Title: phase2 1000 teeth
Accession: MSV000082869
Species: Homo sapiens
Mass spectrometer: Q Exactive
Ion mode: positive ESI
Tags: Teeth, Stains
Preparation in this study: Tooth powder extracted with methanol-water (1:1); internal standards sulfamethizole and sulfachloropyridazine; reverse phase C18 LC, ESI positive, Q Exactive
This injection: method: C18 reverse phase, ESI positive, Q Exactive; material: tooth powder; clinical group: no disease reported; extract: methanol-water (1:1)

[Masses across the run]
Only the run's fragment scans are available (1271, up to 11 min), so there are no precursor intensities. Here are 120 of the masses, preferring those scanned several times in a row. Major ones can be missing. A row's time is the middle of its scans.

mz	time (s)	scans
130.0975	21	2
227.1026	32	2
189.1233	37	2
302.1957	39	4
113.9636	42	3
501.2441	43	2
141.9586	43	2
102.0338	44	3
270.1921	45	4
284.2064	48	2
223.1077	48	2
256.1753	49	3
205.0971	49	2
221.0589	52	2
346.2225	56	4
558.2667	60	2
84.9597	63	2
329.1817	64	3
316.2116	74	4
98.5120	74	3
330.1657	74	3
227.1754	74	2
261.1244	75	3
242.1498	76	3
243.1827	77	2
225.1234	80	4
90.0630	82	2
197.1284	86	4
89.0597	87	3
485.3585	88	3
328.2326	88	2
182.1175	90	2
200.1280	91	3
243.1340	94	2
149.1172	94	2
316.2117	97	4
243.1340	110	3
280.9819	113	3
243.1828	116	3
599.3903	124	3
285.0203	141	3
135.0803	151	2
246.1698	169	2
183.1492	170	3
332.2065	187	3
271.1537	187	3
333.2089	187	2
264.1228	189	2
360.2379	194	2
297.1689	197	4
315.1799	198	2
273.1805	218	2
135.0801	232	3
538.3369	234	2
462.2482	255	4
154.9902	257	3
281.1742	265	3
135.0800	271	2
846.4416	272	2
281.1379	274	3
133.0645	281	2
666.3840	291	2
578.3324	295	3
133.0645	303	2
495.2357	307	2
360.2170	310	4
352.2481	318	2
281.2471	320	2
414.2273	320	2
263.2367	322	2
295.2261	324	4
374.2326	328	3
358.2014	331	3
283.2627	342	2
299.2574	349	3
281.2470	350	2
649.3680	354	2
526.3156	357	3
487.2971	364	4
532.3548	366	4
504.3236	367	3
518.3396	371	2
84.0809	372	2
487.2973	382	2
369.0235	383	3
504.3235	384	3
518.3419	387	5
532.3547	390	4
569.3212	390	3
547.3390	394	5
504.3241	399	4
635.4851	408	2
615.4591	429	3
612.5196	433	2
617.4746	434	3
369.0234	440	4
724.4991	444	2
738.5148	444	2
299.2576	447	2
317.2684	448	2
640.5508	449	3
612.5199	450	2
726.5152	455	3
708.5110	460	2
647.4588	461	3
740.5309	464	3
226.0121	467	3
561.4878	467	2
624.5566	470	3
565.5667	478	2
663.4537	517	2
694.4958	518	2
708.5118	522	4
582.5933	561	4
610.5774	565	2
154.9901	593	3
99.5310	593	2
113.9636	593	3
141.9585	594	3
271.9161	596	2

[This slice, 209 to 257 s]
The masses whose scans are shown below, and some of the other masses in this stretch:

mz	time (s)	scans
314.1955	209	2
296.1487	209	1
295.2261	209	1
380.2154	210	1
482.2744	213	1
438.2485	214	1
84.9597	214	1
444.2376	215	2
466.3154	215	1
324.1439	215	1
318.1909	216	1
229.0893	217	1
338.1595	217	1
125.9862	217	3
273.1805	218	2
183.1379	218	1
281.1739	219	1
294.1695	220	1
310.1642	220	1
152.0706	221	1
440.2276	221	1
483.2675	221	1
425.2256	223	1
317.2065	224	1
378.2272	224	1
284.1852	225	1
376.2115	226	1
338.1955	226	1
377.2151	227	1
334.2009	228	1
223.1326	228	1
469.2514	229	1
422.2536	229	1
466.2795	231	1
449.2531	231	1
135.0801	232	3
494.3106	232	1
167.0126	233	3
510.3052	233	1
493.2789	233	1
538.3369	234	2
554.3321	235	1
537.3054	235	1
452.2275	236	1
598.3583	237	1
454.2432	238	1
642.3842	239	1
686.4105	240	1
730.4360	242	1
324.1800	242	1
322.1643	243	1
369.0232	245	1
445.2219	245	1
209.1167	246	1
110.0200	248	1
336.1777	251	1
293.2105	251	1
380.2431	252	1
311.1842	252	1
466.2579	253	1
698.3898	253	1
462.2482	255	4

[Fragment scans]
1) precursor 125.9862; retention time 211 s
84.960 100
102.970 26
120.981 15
Likely calcium adduct ion: CaC3H4NO2+. Confidence 0.65.

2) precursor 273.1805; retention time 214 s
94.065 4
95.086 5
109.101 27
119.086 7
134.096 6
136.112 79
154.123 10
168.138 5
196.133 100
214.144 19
C13H25N2O4+; most likely C13H21NO4 as [M+NH4]+. No structure assigned. Confidence 0.97.
Assigned peaks: 94.065 C6H8N+ (C7H17NO4 lost); 95.086 C7H11+ (C6H14N2O4 lost); 109.101 C8H13+ (C5H12N2O4 lost); 119.086 C9H11+; 134.096 C9H12N+; 136.112 C9H14N+ (C4H11NO4 lost); 154.123 C9H16NO+ (C4H9NO3 lost); 168.138 C10H18NO+ (C3H7NO3 lost); 196.133 C11H18NO2+ (C2H7NO2 lost); 214.144 C11H20NO3+ (C2H5NO lost)

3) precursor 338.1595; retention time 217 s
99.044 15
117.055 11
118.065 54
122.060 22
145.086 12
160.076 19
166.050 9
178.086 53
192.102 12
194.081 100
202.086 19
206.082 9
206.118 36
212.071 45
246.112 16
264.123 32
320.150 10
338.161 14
C17H24NO6+; most likely C17H23NO6 as [M+H]+. No structure assigned. Confidence 0.95.
Assigned peaks: 99.044 C5H7O2+; 117.055 C5H9O3+; 118.065 C8H8N+; 122.060 C7H8NO+; 145.086 C7H13O3+ (C10H11NO3 lost); 160.076 C10H10NO+ (C7H14O5 lost); 166.050 C8H8NO3+ (C9H16O3 lost); 178.086 C10H12NO2+ (C7H12O4 lost); 192.102 C11H14NO2+ (C6H10O4 lost); 194.081 C10H12NO3+ (C7H12O3 lost); 202.086 C12H12NO2+ (C5H12O4 lost); 206.082 C11H12NO3+ (C6H12O3 lost); 206.118 C12H16NO2+ (C5H8O4 lost); 246.112 C14H16NO3+ (C3H8O3 lost); 264.123 C14H18NO4+ (C3H6O2 lost); 320.150 C17H22NO5+ (H2O lost); 338.161 C17H24NO6+ (precursor)

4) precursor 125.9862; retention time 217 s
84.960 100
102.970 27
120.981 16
Likely calcium adduct ion: CaC3H4NO2+. Confidence 0.65.

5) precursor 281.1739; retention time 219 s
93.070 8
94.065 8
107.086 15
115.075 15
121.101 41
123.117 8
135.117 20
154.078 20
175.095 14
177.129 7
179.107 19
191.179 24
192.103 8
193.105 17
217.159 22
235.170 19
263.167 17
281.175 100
Composition C16H25O4+; not identified further. Confidence 0.98.
Assigned peaks: 93.070 C7H9+ (C9H16O4 lost); 107.086 C8H11+ (C8H14O4 lost); 115.075 C6H11O2+ (C10H14O2 lost); 121.101 C9H13+ (C7H12O4 lost); 123.117 C9H15+ (C7H10O4 lost); 135.117 C10H15+ (C6H10O4 lost); 154.078 C12H10+•; 179.107 C11H15O2+ (C5H10O2 lost); 191.179 C14H23+ (C2H2O4 lost); 217.159 C15H21O+ (CH2O2 + H2O lost); 235.170 C15H23O2+ (CH2O2 lost); 281.175 C16H25O4+ (precursor)

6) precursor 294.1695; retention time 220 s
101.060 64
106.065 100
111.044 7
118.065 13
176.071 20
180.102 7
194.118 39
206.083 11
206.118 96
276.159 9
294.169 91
Composition C16H24NO4+; not identified further. Confidence 1.00. Likely class: Organonitrogen compounds.
Assigned peaks: 101.060 C5H9O2+ (C11H15NO2 lost); 106.065 C7H8N+ (C9H16O4 lost); 111.044 C6H7O2+ (C10H17NO2 lost); 118.065 C8H8N+ (C8H16O4 lost); 176.071 C10H10NO2+ (C6H14O2 lost); 180.102 C10H14NO2+ (C6H10O2 lost); 194.118 C11H16NO2+ (C5H8O2 lost); 206.118 C12H16NO2+ (C4H8O2 lost); 276.159 C16H22NO3+ (H2O lost); 294.169 C16H24NO4+ (precursor)

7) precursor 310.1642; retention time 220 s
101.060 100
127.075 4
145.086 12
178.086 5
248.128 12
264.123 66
Composition C16H24NO5+; not identified further. Confidence 0.97.
Assigned peaks: 101.060 C5H9O2+; 127.075 C7H11O2+ (C9H13NO3 lost); 145.086 C7H13O3+ (C9H11NO2 lost); 178.086 C10H12NO2+ (C6H12O3 lost); 248.128 C14H18NO3+ (C2H6O2 lost); 264.123 C14H18NO4+ (C2H6O lost)

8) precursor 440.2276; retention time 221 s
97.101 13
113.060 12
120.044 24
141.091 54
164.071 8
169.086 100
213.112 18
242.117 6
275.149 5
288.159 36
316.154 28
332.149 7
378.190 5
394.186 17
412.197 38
Best ion formula, uncertain: C22H34NO8+. Confidence 0.77.
Assigned peaks: 97.101 C7H13+; 113.060 C6H9O2+; 120.044 C7H6NO+; 141.091 C8H13O2+; 164.071 C9H10NO2+; 169.086 C9H13O3+; 213.112 C11H17O4+; 242.117 C15H16NO2+; 275.149 C13H23O6+ (C9H11NO2 lost); 288.159 C17H22NO3+ (C5H12O5 lost); 378.190 C20H28NO6+ (C2H6O2 lost); 394.186 C20H28NO7+ (C2H6O lost); 412.197 C20H30NO8+ (C2H4 lost)

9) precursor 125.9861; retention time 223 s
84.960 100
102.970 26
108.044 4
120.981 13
Likely calcium adduct ion: CaC3H4NO2+. Confidence 0.65.

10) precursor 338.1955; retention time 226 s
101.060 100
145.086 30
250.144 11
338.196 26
C18H28NO5+; most likely C18H27NO5 as [M+H]+. No structure assigned. Confidence 0.74.
Assigned peaks: 101.060 C5H9O2+; 145.086 C7H13O3+ (C11H15NO2 lost); 250.144 C14H20NO3+ (C4H8O2 lost); 338.196 C18H28NO5+ (precursor)

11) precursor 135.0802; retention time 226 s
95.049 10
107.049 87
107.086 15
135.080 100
Composition C9H11O+; not identified further. Confidence 1.00. Likely class: Phenol ethers.
Assigned peaks: 95.049 C6H7O+ (C3H4 lost); 107.049 C7H7O+ (C2H4 lost); 107.086 C8H11+ (CO lost); 135.080 C9H11O+ (precursor)

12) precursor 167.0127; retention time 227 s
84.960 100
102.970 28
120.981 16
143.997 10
Reads as inorganic or metal-containing ion. Confidence 0.80.

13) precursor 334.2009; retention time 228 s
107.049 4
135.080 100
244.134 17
Composition C19H28NO4+; not identified further. Confidence 1.00.
Assigned peaks: 107.049 C7H7O+; 135.080 C9H11O+ (C10H17NO3 lost); 244.134 C15H18NO2+ (C4H10O2 lost)

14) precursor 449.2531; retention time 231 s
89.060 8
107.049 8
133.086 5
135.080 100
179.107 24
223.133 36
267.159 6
C25H37O7+; most likely C25H36O7 as [M+H]+. No structure assigned. Confidence 0.98. Likely class: Benzene and substituted derivatives.
Structure candidates for C25H36O7 [M+H]+, most likely first: 14% CC(C)(c1ccc(OCCOCCO)cc1)c1ccc(OCCOCCOCCO)cc1 (in silico); 7% CC(C)(c1ccc(OCCOCCO)cc1)c1ccc(OCCOCCO)c(CCO)c1; 5% CC(C)(c1ccc(OCCO)cc1)c1ccc(OCCOCCOCCOCCO)cc1 (in silico); 74% none of these
Assigned peaks: 107.049 C7H7O+; 135.080 C9H11O+; 179.107 C11H15O2+; 223.133 C13H19O3+; 267.159 C15H23O4+ (C10H14O3 lost)

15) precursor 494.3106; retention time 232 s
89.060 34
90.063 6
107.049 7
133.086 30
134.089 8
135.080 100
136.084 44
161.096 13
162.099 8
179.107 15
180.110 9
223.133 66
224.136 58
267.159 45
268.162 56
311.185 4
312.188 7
C27H44NO7+; most likely C27H40O7 as [M+NH4]+. No structure assigned. Confidence 0.95.
Assigned peaks: 107.049 C7H7O+; 135.080 C9H11O+; 161.096 C11H13O+; 179.107 C11H15O2+; 223.133 C13H19O3+; 267.159 C15H23O4+; 311.185 C17H27O5+ (C10H17NO2 lost)

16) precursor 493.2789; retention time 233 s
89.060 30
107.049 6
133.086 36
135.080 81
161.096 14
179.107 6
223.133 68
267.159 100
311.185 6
[M+H]+ of C27H40O8; best candidate, uncertain: CC(C)(c1ccc(OCCOCCOCCO)cc1)c1ccc(OCCOCCOCCO)cc1. Confidence 0.52. Likely class: Benzene and substituted derivatives.
Structure candidates for C27H40O8 [M+H]+, most likely first: 52% CC(C)(c1ccc(OCCOCCOCCO)cc1)c1ccc(OCCOCCOCCO)cc1; 4% CCC(c1ccc(OCCOCCOCCO)cc1)c1ccc(OCCOCCOCCO)cc1; 44% none of these
Assigned peaks: 107.049 C7H7O+; 135.080 C9H11O+; 161.096 C11H13O+; 179.107 C11H15O2+; 223.133 C13H19O3+; 267.159 C15H23O4+; 311.185 C17H27O5+ (C10H14O3 lost)

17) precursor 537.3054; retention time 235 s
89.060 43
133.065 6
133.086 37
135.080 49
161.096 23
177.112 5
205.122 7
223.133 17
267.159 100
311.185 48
C29H45O9+; most likely C29H44O9 as [M+H]+. No structure assigned. Confidence 0.97. Likely class: Benzene and substituted derivatives.
Structure candidates for C29H44O9 [M+H]+, most likely first: 19% CC(C)(c1ccc(OCCOCCOCCO)cc1)c1ccc(OCCOCCOCCOCCO)cc1 (in silico); 7% CC(C)(c1ccc(OCCOCCOCCO)cc1)c1ccc(OCCOCCOCCO)c(CCO)c1; 74% none of these
Assigned peaks: 89.060 C4H9O2+; 133.065 C9H9O+; 133.086 C6H13O3+; 135.080 C9H11O+; 161.096 C11H13O+; 177.112 C8H17O4+; 205.122 C13H17O2+; 223.133 C13H19O3+; 267.159 C15H23O4+; 311.185 C17H27O5+

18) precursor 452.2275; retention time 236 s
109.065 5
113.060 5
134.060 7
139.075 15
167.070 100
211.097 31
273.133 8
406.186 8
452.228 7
Best ion formula, uncertain: C23H34NO8+. Confidence 0.70.
Assigned peaks: 109.065 C7H9O+; 113.060 C6H9O2+; 139.075 C8H11O2+; 167.070 C9H11O3+; 211.097 C11H15O4+; 273.133 C13H21O6+ (C10H13NO2 lost); 406.186 C21H28NO7+ (C2H6O lost); 452.228 C23H34NO8+ (precursor)

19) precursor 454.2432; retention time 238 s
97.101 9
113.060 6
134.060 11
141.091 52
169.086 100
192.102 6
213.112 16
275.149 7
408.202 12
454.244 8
Composition C23H36NO8+; not identified further. Confidence 0.93. Likely class: Benzene and substituted derivatives.
Assigned peaks: 97.101 C7H13+; 113.060 C6H9O2+; 134.060 C8H8NO+; 141.091 C8H13O2+; 169.086 C9H13O3+; 192.102 C11H14NO2+; 213.112 C11H17O4+; 275.149 C13H23O6+ (C10H13NO2 lost); 408.202 C21H30NO7+ (C2H6O lost); 454.244 C23H36NO8+ (precursor)

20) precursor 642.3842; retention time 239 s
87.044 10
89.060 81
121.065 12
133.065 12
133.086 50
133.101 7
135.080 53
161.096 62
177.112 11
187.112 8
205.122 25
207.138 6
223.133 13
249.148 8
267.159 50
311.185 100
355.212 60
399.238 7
C33H56NO11+; most likely C33H52O11 as [M+NH4]+. No structure assigned. Confidence 0.94.
Structure candidates for C33H52O11 [M+NH4]+, most likely first: 19% CC(C)(c1ccc(OCCOCCOCCOCCO)cc1)c1ccc(OCCOCCOCCOCCOCCO)cc1 (in silico); 81% none of these
Assigned peaks: 87.044 C4H7O2+; 89.060 C4H9O2+; 121.065 C8H9O+; 133.065 C9H9O+; 133.086 C6H13O3+; 133.101 C10H13+; 135.080 C9H11O+; 161.096 C11H13O+; 177.112 C8H17O4+; 187.112 C13H15O+; 205.122 C13H17O2+; 207.138 C13H19O2+; 223.133 C13H19O3+; 249.148 C15H21O3+; 267.159 C15H23O4+; 311.185 C17H27O5+; 355.212 C19H31O6+; 399.238 C21H35O7+

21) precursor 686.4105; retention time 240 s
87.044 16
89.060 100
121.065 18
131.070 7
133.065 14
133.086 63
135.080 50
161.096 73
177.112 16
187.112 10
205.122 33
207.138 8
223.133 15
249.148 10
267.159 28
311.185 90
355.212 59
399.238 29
C35H60NO12+; most likely C35H56O12 as [M+NH4]+. No structure assigned. Confidence 0.96.
Structure candidates for C35H56O12 [M+NH4]+, most likely first: 18% CC(C)(c1ccc(OCCOCCOCCOCCOCCO)cc1)c1ccc(OCCOCCOCCOCCOCCO)cc1; 7% CC(C)(c1ccc(OCCOCCOCCOCCO)cc1)c1ccc(OCCOCCOCCOCCOCCOCCO)cc1 (in silico); 75% none of these
Assigned peaks: 87.044 C4H7O2+; 89.060 C4H9O2+; 121.065 C8H9O+; 131.070 C6H11O3+; 133.065 C9H9O+; 133.086 C6H13O3+; 135.080 C9H11O+; 161.096 C11H13O+; 177.112 C8H17O4+; 187.112 C13H15O+; 205.122 C13H17O2+; 207.138 C13H19O2+; 223.133 C13H19O3+; 249.148 C15H21O3+; 267.159 C15H23O4+; 311.185 C17H27O5+; 355.212 C19H31O6+; 399.238 C21H35O7+

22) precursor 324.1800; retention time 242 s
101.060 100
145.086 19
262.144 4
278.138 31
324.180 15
Composition C17H26NO5+; not identified further. Confidence 0.99.
Assigned peaks: 101.060 C5H9O2+; 145.086 C7H13O3+ (C10H13NO2 lost); 262.144 C15H20NO3+ (C2H6O2 lost); 278.138 C15H20NO4+ (C2H6O lost); 324.180 C17H26NO5+ (precursor)

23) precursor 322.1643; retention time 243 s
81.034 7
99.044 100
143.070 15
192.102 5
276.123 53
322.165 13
Best ion formula, uncertain: C17H24NO5+. Confidence 0.84.
Assigned peaks: 81.034 C5H5O+; 99.044 C5H7O2+; 143.070 C7H11O3+ (C10H13NO2 lost); 192.102 C11H14NO2+ (C6H10O3 lost); 276.123 C15H18NO4+ (C2H6O lost); 322.165 C17H24NO5+ (precursor)

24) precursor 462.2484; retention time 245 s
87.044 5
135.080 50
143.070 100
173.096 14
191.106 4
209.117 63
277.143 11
C25H36NO7+; most likely C25H32O7 as [M+NH4]+. No structure assigned. Confidence 0.99. Likely class: Benzene and substituted derivatives.
Structure candidates for C25H32O7 [M+NH4]+, most likely first: 23% C=C(C)C(=O)OCC(O)COc1ccc(C(C)(C)c2ccc(OCC(O)CO)cc2)cc1 (in silico); 77% none of these
Assigned peaks: 87.044 C4H7O2+; 135.080 C9H11O+; 143.070 C7H11O3+; 173.096 C12H13O+; 191.106 C12H15O2+; 209.117 C12H17O3+; 277.143 C16H21O4+ (C9H15NO3 lost)

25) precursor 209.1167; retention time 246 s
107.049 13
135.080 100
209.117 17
Composition C12H17O3+; not identified further. Confidence 0.99.
Assigned peaks: 107.049 C7H7O+ (C5H10O2 lost); 135.080 C9H11O+ (C3H6O2 lost); 209.117 C12H17O3+ (precursor)

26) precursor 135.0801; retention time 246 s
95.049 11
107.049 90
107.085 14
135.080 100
Composition C9H11O+; not identified further. Confidence 1.00. Likely class: Phenol ethers.
Assigned peaks: 95.049 C6H7O+ (C3H4 lost); 107.049 C7H7O+ (C2H4 lost); 107.085 C8H11+ (CO lost); 135.080 C9H11O+ (precursor)

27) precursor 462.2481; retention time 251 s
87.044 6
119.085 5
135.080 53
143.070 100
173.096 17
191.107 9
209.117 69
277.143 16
C25H36NO7+; most likely C25H32O7 as [M+NH4]+. No structure assigned. Confidence 0.99. Likely class: Benzene and substituted derivatives.
Structure candidates for C25H32O7 [M+NH4]+, most likely first: 23% C=C(C)C(=O)OCC(O)COc1ccc(C(C)(C)c2ccc(OCC(O)CO)cc2)cc1 (in silico); 77% none of these
Assigned peaks: 87.044 C4H7O2+; 119.085 C9H11+; 135.080 C9H11O+; 143.070 C7H11O3+; 173.096 C12H13O+; 191.107 C12H15O2+; 209.117 C12H17O3+; 277.143 C16H21O4+ (C9H15NO3 lost)

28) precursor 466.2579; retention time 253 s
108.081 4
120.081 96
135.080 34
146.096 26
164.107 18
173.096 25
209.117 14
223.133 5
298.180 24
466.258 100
Best ion formula, uncertain: C28H36NO5+. Confidence 0.51.
Assigned peaks: 108.081 C7H10N+; 120.081 C8H10N+; 135.080 C9H11O+; 146.096 C10H12N+; 164.107 C10H14NO+; 173.096 C12H13O+; 209.117 C12H17O3+; 223.133 C13H19O3+; 298.180 C19H24NO2+ (C9H12O3 lost); 466.258 C28H36NO5+ (precursor)

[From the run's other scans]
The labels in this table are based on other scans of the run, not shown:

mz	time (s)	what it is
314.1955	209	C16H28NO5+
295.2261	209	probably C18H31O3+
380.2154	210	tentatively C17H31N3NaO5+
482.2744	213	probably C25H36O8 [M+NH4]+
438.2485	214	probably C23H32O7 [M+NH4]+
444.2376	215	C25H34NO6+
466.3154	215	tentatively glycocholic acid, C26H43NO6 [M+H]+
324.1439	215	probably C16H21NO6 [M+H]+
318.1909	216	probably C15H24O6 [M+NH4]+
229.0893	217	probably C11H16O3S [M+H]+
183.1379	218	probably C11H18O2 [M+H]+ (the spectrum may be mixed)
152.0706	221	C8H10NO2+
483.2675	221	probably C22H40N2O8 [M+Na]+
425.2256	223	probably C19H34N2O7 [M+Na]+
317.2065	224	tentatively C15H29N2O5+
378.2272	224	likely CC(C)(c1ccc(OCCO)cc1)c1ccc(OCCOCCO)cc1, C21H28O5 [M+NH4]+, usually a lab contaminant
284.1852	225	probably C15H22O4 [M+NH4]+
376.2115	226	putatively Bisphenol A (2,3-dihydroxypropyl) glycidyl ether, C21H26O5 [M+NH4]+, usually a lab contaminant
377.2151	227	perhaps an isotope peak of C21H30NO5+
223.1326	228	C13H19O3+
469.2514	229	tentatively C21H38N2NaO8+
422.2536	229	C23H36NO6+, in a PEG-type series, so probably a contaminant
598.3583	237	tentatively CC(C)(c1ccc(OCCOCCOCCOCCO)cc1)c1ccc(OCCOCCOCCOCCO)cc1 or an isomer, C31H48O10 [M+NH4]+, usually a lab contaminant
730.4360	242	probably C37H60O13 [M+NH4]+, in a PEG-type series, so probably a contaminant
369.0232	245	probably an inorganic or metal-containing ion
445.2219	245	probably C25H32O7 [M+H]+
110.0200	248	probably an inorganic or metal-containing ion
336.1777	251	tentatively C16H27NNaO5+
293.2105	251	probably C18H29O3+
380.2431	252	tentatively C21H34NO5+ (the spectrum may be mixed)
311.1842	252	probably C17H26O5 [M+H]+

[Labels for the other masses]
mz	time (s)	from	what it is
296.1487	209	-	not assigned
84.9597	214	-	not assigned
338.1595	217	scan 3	probably C17H23NO6 [M+H]+
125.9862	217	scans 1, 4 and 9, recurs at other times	probably a calcium adduct ion (perhaps background, or a peak's tail)
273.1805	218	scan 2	probably C13H21NO4 [M+NH4]+
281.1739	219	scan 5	C16H25O4+
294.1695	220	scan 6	C16H24NO4+
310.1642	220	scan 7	C16H24NO5+
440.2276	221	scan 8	tentatively C22H34NO8+
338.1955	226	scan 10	probably C18H27NO5 [M+H]+
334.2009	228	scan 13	C19H28NO4+, in a PEG-type series, so probably a contaminant
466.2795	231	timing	probably [M+NH4]+ of the molecule that gives 449.2531 (C25H36O7)
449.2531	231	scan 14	probably C25H36O7 [M+H]+
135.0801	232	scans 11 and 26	C9H11O+
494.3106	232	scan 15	probably C27H40O7 [M+NH4]+
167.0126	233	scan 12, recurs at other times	probably an inorganic or metal-containing ion (perhaps background, or a peak's tail)
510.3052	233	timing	probably [M+NH4]+ of the molecule that gives 493.2789 (C27H40O8), usually a lab contaminant
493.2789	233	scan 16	tentatively CC(C)(c1ccc(OCCOCCOCCO)cc1)c1ccc(OCCOCCOCCO)cc1, C27H40O8 [M+H]+, usually a lab contaminant
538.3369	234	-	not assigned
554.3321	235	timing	probably [M+NH4]+ of the molecule that gives 537.3054 (C29H44O9)
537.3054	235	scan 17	probably C29H44O9 [M+H]+
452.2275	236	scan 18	tentatively C23H34NO8+
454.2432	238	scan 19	C23H36NO8+
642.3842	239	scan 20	probably C33H52O11 [M+NH4]+, in a PEG-type series, so probably a contaminant
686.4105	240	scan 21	probably C35H56O12 [M+NH4]+, in a PEG-type series, so probably a contaminant
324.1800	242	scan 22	C17H26NO5+
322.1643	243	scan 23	tentatively C17H24NO5+
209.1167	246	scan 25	C12H17O3+
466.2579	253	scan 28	tentatively C28H36NO5+
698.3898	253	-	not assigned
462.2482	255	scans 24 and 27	probably C25H32O7 [M+NH4]+

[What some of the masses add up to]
- At 231 s, 2 masses probably come from one molecule, C25H36O7: 449.2531 [M+H]+ and 466.2795 [M+NH4]+.
- At 233 s, 2 masses probably come from one molecule, tentatively CC(C)(c1ccc(OCCOCCOCCO)cc1)c1ccc(OCCOCCOCCO)cc1 (C27H40O8), usually a lab contaminant: 493.2789 [M+H]+ and 510.3052 [M+NH4]+.
- At 235 s, 2 masses probably come from one molecule, C29H44O9: 537.3054 [M+H]+ and 554.3321 [M+NH4]+.